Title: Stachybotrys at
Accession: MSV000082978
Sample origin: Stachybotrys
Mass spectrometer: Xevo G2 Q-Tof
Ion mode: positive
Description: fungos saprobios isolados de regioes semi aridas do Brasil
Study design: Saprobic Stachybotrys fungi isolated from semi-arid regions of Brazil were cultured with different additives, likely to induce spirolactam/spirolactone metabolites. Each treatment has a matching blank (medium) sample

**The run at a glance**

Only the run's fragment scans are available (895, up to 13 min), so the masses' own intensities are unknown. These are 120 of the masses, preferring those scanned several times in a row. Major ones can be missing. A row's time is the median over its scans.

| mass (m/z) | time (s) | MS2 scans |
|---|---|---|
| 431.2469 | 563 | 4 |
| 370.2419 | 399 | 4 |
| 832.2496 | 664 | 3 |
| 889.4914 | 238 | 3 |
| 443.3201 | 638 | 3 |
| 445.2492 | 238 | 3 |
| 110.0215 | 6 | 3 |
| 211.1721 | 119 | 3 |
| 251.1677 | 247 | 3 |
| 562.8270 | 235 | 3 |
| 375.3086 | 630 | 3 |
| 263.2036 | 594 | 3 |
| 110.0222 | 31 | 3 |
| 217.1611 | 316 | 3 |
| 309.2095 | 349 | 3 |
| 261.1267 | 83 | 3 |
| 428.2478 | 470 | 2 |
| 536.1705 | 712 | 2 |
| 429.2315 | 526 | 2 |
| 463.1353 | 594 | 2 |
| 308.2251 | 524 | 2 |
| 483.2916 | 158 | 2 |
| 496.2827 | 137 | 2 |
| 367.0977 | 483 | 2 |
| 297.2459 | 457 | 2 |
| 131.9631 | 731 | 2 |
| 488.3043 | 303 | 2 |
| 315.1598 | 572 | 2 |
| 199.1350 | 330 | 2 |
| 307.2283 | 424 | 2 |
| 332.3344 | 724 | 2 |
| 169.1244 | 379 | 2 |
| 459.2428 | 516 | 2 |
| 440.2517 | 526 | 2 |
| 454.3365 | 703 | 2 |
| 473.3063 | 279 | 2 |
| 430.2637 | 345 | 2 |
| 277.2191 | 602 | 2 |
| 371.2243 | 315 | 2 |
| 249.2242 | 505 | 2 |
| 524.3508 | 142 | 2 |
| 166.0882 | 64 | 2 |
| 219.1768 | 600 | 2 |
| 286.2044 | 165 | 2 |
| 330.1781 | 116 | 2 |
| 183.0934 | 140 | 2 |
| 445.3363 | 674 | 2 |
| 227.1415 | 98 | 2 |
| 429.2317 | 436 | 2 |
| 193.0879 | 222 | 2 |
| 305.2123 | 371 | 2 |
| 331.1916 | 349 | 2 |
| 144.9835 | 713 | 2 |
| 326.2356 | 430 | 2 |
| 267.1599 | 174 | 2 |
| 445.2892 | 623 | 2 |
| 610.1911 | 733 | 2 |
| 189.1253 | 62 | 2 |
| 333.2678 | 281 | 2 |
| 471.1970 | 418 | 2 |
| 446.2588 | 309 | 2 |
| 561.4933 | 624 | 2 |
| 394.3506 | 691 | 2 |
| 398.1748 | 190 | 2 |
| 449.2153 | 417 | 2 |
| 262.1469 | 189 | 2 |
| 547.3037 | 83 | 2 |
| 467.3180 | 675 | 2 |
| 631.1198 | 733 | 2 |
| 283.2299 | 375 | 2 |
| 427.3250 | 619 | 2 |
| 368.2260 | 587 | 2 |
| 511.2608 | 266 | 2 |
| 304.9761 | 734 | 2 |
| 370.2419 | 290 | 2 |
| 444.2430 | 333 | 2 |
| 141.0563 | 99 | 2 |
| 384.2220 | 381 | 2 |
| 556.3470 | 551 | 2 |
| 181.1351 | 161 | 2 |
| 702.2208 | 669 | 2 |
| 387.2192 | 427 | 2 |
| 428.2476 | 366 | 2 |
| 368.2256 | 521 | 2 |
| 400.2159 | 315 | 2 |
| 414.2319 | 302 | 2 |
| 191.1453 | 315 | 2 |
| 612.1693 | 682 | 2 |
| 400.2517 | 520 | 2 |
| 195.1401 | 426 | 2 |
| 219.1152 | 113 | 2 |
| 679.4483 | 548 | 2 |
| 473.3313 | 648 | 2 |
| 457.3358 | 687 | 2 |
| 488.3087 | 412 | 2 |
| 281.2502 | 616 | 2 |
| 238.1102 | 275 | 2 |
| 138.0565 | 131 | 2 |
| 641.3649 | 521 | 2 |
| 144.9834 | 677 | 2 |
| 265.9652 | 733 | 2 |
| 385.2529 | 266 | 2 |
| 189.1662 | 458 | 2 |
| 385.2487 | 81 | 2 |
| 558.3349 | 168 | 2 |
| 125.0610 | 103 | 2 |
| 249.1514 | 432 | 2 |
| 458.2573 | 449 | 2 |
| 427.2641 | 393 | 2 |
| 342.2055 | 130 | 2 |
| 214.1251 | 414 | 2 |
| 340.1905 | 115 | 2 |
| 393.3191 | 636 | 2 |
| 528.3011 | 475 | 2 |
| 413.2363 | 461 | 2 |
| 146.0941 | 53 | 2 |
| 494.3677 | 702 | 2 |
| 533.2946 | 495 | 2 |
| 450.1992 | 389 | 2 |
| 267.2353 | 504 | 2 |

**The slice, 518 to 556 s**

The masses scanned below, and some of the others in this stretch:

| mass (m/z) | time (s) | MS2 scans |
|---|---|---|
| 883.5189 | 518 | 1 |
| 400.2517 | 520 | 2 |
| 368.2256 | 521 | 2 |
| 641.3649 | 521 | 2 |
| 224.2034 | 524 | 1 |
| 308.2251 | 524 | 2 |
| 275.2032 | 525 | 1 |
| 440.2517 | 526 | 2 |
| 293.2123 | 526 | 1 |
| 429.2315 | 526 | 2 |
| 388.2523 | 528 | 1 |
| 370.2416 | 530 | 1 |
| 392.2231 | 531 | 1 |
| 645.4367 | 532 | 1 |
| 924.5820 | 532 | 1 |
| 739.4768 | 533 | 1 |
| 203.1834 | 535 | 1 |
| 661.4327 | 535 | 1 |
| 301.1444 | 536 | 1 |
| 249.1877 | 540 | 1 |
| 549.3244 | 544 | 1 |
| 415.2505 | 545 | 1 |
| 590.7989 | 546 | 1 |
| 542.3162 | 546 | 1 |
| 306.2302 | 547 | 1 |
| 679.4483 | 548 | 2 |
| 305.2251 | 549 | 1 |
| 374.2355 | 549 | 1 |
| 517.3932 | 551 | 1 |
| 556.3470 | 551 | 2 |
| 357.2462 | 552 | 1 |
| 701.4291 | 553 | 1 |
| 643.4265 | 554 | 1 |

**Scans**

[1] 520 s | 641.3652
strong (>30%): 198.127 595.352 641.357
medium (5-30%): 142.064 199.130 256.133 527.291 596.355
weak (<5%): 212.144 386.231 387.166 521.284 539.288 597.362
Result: Mass differences fit CH2O2 to 595.352. By mass alone: 142.064 C10H8N+.

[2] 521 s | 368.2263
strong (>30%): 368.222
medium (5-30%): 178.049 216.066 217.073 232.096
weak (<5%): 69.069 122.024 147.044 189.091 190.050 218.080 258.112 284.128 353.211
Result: Probably not a sample metabolite as such: calcium adduct ion, CaC16H39NO3Cl+.

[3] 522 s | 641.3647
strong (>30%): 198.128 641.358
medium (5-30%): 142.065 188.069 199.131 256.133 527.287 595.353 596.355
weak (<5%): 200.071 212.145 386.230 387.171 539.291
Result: Mass differences fit CH2O2 to 595.353. By mass alone: 142.065 C10H8N+.

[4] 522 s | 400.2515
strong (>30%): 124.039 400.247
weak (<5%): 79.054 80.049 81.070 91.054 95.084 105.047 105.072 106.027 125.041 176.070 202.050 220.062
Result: Ion formula probably C24H34NO4+. This spectrum alone may not be enough to confirm it.
Structure candidates for C24H33NO4 [M+H]+, most likely first: 0.14 CC=CC=CC1C=CC2CC(C)CCC2C1(C)C(=O)C1C(=O)NC(C(C)O)C1=O; 0.07 CC=CC=CC1C=CC2CC(C)CCC2C1(C)C(O)=C1C(=O)C(CO)N(C)C1=O; 0.79 not listed
Annotated peaks: 79.054 C6H7+; 81.070 C6H9+; 124.039 C6H6NO2+; 176.070 C10H10NO2+; 400.247 precursor

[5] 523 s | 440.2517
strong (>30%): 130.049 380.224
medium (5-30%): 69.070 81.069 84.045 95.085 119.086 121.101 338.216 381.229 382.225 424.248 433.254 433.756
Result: Ion formula probably C23H38NO5S+.
Annotated peaks: 69.070 C5H9+; 81.069 C6H9+; 84.045 C4H6NO+; 95.085 C7H11+; 119.086 C9H11+; 121.101 C9H13+; 130.049 C5H8NO3+; 338.216 C19H32NO2S+; 380.224 C21H34NO3S+ loss of C2H4O2

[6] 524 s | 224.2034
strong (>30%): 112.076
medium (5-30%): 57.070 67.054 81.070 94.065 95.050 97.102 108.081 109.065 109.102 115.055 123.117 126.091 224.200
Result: Ion C14H26NO+, likely [M+H]+ of C14H25NO; structure open.
Annotated peaks: 57.070 C4H9+; 67.054 C5H7+; 81.070 C6H9+; 94.065 C6H8N+; 95.050 C6H7O+; 97.102 C7H13+; 108.081 C7H10N+; 109.065 C7H9O+; 112.076 C6H10NO+; 123.117 C9H15+; 126.091 C7H12NO+ loss of C7H14; 224.200 precursor

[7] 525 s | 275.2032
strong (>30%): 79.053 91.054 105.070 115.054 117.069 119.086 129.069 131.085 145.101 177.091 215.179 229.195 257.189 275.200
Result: Composition C18H27O2+; not identified further.
Annotated peaks: 79.053 C6H7+; 91.054 C7H7+; 105.070 C8H9+; 115.054 C9H7+; 117.069 C9H9+; 119.086 C9H11+; 129.069 C10H9+; 131.085 C10H11+; 145.101 C11H13+; 177.091 C11H13O2+ loss of C7H14; 215.179 C16H23+ loss of C2H4O2; 229.195 C17H25+ loss of CH2O2; 257.189 C18H25O+ loss of H2O; 275.200 precursor

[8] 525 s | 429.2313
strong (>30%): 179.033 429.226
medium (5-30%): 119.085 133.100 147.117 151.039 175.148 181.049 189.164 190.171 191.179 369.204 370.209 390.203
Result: Level 3: C25H32O6 | [M+H]+ | CC12CCC(OC(C)=O)C(C)(C)C1CCC(C)C21Cc2c(O)cc3c(c2O1)COC3=O or isomer.
Annotated peaks: 119.085 C9H11+; 133.100 C10H13+; 147.117 C11H15+; 151.039 C8H7O3+; 175.148 C13H19+; 179.033 C9H7O4+; 181.049 C9H9O4+; 189.164 C14H21+; 190.171 C14H22+•; 191.179 C14H23+; 369.204 C23H29O4+ loss of C2H4O2; 429.226 precursor

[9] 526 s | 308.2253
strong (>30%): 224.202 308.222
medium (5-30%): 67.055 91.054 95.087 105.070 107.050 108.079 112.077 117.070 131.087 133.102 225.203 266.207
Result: Composition C18H30NO3+; not identified further.
Annotated peaks: 67.055 C5H7+; 91.054 C7H7+; 105.070 C8H9+; 112.077 C6H10NO+; 117.070 C9H9+; 133.102 C10H13+; 224.202 C14H26NO+ loss of C4H4O2; 308.222 precursor

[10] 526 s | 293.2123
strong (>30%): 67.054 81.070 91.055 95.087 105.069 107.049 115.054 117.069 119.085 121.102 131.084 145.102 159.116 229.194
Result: Ion formula probably C18H29O3+.
Annotated peaks: 67.054 C5H7+; 81.070 C6H9+; 91.055 C7H7+; 105.069 C8H9+; 107.049 C7H7O+; 115.054 C9H7+; 117.069 C9H9+; 119.085 C9H11+; 131.084 C10H11+; 145.102 C11H13+; 159.116 C12H15+; 229.194 C17H25+ loss of CH2O2 + H2O

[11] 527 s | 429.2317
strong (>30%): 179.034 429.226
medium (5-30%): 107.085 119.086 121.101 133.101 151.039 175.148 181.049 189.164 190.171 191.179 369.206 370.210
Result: [M+H]+ of C25H32O6; a weak lead is CC(=O)OC1CCC2(C)C(CCC(C)C23Cc2c(O)cc4c(c2O3)COC4=O)C1(C)C or something close to it.
Annotated peaks: 107.085 C8H11+; 119.086 C9H11+; 121.101 C9H13+; 133.101 C10H13+; 151.039 C8H7O3+; 175.148 C13H19+; 179.034 C9H7O4+; 181.049 C9H9O4+; 189.164 C14H21+; 190.171 C14H22+•; 191.179 C14H23+; 369.206 C23H29O4+ loss of C2H4O2; 429.226 precursor

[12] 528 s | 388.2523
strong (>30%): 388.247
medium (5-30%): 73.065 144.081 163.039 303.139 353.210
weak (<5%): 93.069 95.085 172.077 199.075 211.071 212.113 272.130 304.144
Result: Ion formula probably C23H34NO4+.
Annotated peaks: 73.065 C4H9O+; 93.069 C7H9+; 95.085 C7H11+; 144.081 C10H10N+; 163.039 C9H7O3+; 199.075 C13H11O2+; 353.210 C23H29O3+ loss of H2O + NH3; 388.247 precursor

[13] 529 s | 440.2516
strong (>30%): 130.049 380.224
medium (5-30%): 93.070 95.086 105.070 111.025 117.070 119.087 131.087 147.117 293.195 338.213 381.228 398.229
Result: Ion formula probably C23H38NO5S+.
Structure candidates for C23H37NO5S [M+H]+, most likely first: 0.25 LTE4, CCCCCC=CCC=CC=CC=CC(SCC(N)C(=O)O)C(O)CCCC(=O)O; 0.75 not listed
Annotated peaks: 93.070 C7H9+; 95.086 C7H11+; 105.070 C8H9+; 117.070 C9H9+; 130.049 C5H8NO3+; 147.117 C11H15+; 380.224 C21H34NO3S+ loss of C2H4O2

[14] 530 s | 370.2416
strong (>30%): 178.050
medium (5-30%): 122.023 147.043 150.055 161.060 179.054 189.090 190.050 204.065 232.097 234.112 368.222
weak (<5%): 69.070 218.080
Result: [M+H]+ of C23H31NO3; a weak lead is Chartarutine B, CC(C)=CCCC(C)=CCCC(C)=CCc1c(O)cc2c(c1O)CNC2=O or something close to it. Class: Prenol lipids.
Structure candidates for C23H31NO3 [M+H]+, most likely first: 0.24 Chartarutine B, CC(C)=CCCC(C)=CCCC(C)=CCc1c(O)cc2c(c1O)CNC2=O; 0.76 not listed
Annotated peaks: 69.070 C5H9+; 122.023 C6H4NO2+; 147.043 C9H7O2+; 150.055 C8H8NO2+; 161.060 C10H9O2+; 178.050 C9H8NO3+; 189.090 C12H13O2+; 190.050 C10H8NO3+; 204.065 C11H10NO3+; 218.080 C12H12NO3+; 232.097 C13H14NO3+; 234.112 C13H16NO3+

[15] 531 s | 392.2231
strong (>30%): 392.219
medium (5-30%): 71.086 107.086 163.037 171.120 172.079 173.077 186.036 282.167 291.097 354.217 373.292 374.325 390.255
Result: Elutes with scan 14, and the two masses fit one molecule, C23H31NO3, as [M+H]+ there and [M+Na]+ here. The ion is then C23H31NNaO3+.

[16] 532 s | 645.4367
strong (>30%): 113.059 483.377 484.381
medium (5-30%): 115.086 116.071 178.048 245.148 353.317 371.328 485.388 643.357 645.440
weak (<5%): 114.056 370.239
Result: Mass differences fit C6H10O5 to 483.377. By mass alone: 116.071 C5H10NO2+, 115.086 C5H11N2O+.

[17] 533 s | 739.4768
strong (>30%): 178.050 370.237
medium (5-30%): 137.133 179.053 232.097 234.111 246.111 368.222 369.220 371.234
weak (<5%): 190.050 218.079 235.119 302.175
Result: Appears at about the same time as scan 14, and together they fit one molecule, C23H31NO3, as [M+H]+ there and [2M+H]+ here. So this ion is probably C46H63N2O6+.
Annotated peaks: 137.133 C10H17+; 178.050 C9H8NO3+; 190.050 C10H8NO3+; 232.097 C13H14NO3+; 234.111 C13H16NO3+; 246.111 C14H16NO3+; 302.175 C18H24NO3+; 368.222 C23H30NO3+; 369.220 C27H29O+; 370.237 C23H32NO3+

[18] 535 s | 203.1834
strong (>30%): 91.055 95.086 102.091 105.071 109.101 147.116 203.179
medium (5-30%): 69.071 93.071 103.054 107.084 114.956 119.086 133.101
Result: Unknown.

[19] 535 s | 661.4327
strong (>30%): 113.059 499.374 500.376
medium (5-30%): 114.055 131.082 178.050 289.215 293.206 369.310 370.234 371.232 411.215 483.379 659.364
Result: Mass differences fit C6H10O5 to 499.374. By mass alone: 114.055 C5H8NO2+.

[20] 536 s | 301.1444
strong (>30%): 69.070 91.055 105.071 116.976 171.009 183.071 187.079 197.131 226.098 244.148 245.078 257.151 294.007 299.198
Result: Ion formula probably C16H22NaO4+.

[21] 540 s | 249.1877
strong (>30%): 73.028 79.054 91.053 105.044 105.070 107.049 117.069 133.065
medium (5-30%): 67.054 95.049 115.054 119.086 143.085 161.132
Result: Tentatively the lipid FA 14:4 ethyl ester (C16H24O2, [M+H]+).
Annotated peaks: 67.054 C5H7+; 73.028 C3H5O2+; 79.054 C6H7+; 91.053 C7H7+; 95.049 C6H7O+; 105.070 C8H9+; 107.049 C7H7O+; 115.054 C9H7+; 117.069 C9H9+; 119.086 C9H11+; 133.065 C9H9O+; 161.132 C12H17+ loss of C4H8O2

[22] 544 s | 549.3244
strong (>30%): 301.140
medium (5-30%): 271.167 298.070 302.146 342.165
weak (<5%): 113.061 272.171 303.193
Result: Ranked ion formulas (unconfirmed): C26H49N2O8S+ 0.09.

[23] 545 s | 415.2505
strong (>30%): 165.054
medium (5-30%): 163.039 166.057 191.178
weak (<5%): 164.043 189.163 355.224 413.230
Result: Ion C25H35O5+, likely [M+H]+ of C25H34O5; structure open.
Annotated peaks: 163.039 C9H7O3+; 165.054 C9H9O3+; 189.163 C14H21+; 191.178 C14H23+

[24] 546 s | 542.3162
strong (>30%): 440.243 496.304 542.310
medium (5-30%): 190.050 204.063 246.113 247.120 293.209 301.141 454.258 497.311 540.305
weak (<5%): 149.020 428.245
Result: Ion formula probably C31H44NO7+.
Annotated peaks: 190.050 C10H8NO3+; 246.113 C14H16NO3+; 247.120 C14H17NO3+•; 293.209 C18H29O3+; 301.141 C18H21O4+; 440.243 C26H34NO5+; 454.258 C27H36NO5+ loss of C4H8O2; 496.304 C30H42NO5+ loss of CH2O2; 497.311 C30H43NO5+•; 542.310 precursor

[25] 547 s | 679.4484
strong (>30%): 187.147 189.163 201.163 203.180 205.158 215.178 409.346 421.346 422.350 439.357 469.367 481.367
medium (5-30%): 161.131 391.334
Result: Ion C38H63O10+, likely [M+H]+ of C38H62O10; structure open.
Annotated peaks: 161.131 C12H17+; 187.147 C14H19+; 189.163 C14H21+; 201.163 C15H21+; 203.180 C15H23+; 205.158 C14H21O+; 215.178 C16H23+; 391.334 C29H43+; 409.346 C29H45O+; 421.346 C30H45O+; 439.357 C30H47O2+; 469.367 C31H49O3+; 481.367 C32H49O3+

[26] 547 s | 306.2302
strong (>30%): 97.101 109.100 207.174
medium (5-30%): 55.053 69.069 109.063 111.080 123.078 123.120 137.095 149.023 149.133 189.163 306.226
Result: Ranked ion formulas (unconfirmed): C15H32NO5+ 0.66. If C15H32NO5+: assigned product ions: 207.174 C14H23O+, 189.163 C14H21+, 149.133 C11H17+, 137.095 C9H13O+, 111.080 C7H11O+, 109.100 C8H13+, 97.101 C7H13+, 69.069 C5H9+, 55.053 C4H7+.

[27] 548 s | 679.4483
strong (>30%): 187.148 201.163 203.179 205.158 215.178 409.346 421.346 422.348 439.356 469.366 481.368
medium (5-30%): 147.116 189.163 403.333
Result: Ion C38H63O10+, likely [M+H]+ of C38H62O10; structure open.
Annotated peaks: 147.116 C11H15+; 187.148 C14H19+; 189.163 C14H21+; 201.163 C15H21+; 203.179 C15H23+; 205.158 C14H21O+; 215.178 C16H23+; 409.346 C29H45O+; 421.346 C30H45O+; 439.356 C30H47O2+; 469.366 C31H49O3+; 481.368 C32H49O3+

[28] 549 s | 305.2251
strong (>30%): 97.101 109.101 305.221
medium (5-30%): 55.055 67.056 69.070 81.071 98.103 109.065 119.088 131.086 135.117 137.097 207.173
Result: By mass alone: 137.097 C9H13O+, 135.117 C10H15+, 131.086 C10H11+, 109.101 C8H13+, 97.101 C7H13+, 81.071 C6H9+, 69.070 C5H9+, 55.055 C4H7+. Ranked ion formulas (unconfirmed): C18H29N2O2+ 0.49; C16H34O3P+ 0.08.

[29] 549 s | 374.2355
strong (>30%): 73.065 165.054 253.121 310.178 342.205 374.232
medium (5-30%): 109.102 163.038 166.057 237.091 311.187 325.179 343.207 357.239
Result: Ion formula probably C22H32NO4+.
Annotated peaks: 73.065 C4H9O+; 109.102 C8H13+; 163.038 C9H7O3+; 165.054 C9H9O3+; 310.178 C20H24NO2+; 325.179 C21H25O3+; 342.205 C21H28NO3+ loss of CH4O; 374.232 precursor

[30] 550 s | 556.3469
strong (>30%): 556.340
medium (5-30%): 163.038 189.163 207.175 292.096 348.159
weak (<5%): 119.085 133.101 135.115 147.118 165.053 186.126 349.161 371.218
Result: Ranked ion formulas (unconfirmed): C36H46NO4+ 0.82. If C36H46NO4+: peaks explained: 371.218 C23H31O4+, 348.159 C22H22NO3+, 292.096 C18H14NO3+, 207.175 C14H23O+, 189.163 C14H21+, 186.126 C13H16N+, 165.053 C9H9O3+, 163.038 C9H7O3+, 147.118 C11H15+, 133.101 C10H13+, 119.085 C9H11+.

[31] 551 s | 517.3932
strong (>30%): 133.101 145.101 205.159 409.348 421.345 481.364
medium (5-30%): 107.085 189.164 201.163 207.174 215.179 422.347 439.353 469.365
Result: Ion C32H53O5+, likely [M+H]+ of C32H52O5; structure open. Class: Prenol lipids.
Annotated peaks: 107.085 C8H11+; 133.101 C10H13+; 145.101 C11H13+; 189.164 C14H21+; 201.163 C15H21+; 205.159 C14H21O+; 207.174 C14H23O+; 215.179 C16H23+; 409.348 C29H45O+; 421.345 C30H45O+; 469.365 C31H49O3+ loss of CH4O2; 481.364 C32H49O3+ loss of 2 H2O

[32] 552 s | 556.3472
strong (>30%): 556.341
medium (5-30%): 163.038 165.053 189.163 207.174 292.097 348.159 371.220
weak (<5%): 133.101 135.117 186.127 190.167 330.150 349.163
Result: By mass alone: 135.117 C10H15+, 133.101 C10H13+. Ranked ion formulas (unconfirmed): C36H46NO4+ 0.48.

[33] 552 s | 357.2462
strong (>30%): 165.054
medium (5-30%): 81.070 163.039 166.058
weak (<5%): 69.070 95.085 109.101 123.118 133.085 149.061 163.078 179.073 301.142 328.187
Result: Ion C23H33O3+, likely [M+H]+ of C23H32O3; structure open.
Structure candidates for C23H32O3 [M+H]+, most likely first: 0.06 CC(C)=CCCC(C)=CCCC(C)=CCc1c(O)cc(C)c(C=O)c1O; 0.05 1-Formylneogrifolin, CC(C)=CCCC(C)=CCCC(C)=CCc1c(C)c(C=O)cc(O)c1O; 0.89 not listed
Annotated peaks: 81.070 C6H9+; 163.039 C9H7O3+; 165.054 C9H9O3+

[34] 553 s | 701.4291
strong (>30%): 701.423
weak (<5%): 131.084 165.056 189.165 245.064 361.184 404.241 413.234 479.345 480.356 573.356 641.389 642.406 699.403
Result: Ion formula probably C38H62NaO10+.

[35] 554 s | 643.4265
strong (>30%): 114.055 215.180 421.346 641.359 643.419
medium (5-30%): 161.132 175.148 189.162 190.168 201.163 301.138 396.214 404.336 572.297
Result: By mass alone: 161.132 C12H17+, 114.055 C5H8NO2+.

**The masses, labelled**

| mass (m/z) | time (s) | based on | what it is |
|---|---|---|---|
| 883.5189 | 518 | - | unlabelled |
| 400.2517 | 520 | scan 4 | tentatively C24H34NO4+ |
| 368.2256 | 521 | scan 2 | probably a calcium adduct ion |
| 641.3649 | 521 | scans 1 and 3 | unlabelled |
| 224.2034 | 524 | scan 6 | probably C14H25NO [M+H]+ |
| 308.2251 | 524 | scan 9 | C18H30NO3+ |
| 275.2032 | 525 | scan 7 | C18H27O2+ |
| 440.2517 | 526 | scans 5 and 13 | tentatively C23H38NO5S+ |
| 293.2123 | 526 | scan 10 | tentatively C18H29O3+ |
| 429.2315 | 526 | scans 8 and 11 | tentatively CC(=O)OC1CCC2(C)C(CCC(C)C23Cc2c(O)cc4c(c2O3)COC4=O)C1(C)C or an isomer, C25H32O6 [M+H]+ |
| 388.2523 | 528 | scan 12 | tentatively C23H34NO4+ |
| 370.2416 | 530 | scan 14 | tentatively Chartarutine B or an isomer, C23H31NO3 [M+H]+ |
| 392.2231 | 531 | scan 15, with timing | probably [M+Na]+ of the molecule that gives 370.2416 (tentatively Chartarutine B or an isomer) |
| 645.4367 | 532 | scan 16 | unlabelled |
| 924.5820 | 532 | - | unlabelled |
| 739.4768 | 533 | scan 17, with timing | probably [2M+H]+ of the molecule that gives 370.2416 (tentatively Chartarutine B or an isomer) |
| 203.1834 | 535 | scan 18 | unlabelled |
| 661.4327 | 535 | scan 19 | unlabelled |
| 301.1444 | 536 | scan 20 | tentatively C16H22NaO4+ |
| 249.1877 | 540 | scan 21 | tentatively FA 14:4 ethyl ester, C16H24O2 [M+H]+ |
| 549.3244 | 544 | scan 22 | unlabelled |
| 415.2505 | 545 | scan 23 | probably C25H34O5 [M+H]+ |
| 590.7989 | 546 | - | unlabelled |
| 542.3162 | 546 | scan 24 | tentatively C31H44NO7+ |
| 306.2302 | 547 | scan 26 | unlabelled |
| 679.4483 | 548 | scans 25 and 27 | probably C38H62O10 [M+H]+ |
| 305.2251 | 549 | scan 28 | unlabelled |
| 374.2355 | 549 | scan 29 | tentatively C22H32NO4+ |
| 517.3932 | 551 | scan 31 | probably C32H52O5 [M+H]+ |
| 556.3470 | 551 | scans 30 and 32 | unlabelled |
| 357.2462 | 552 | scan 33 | probably C23H32O3 [M+H]+ |
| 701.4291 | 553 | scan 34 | tentatively C38H62NaO10+ |
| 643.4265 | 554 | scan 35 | unlabelled |

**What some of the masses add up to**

- At 530 s, 3 masses probably come from one molecule, tentatively Chartarutine B or an isomer (C23H31NO3): 370.2416 [M+H]+, 392.2231 [M+Na]+ and 739.4768 [2M+H]+.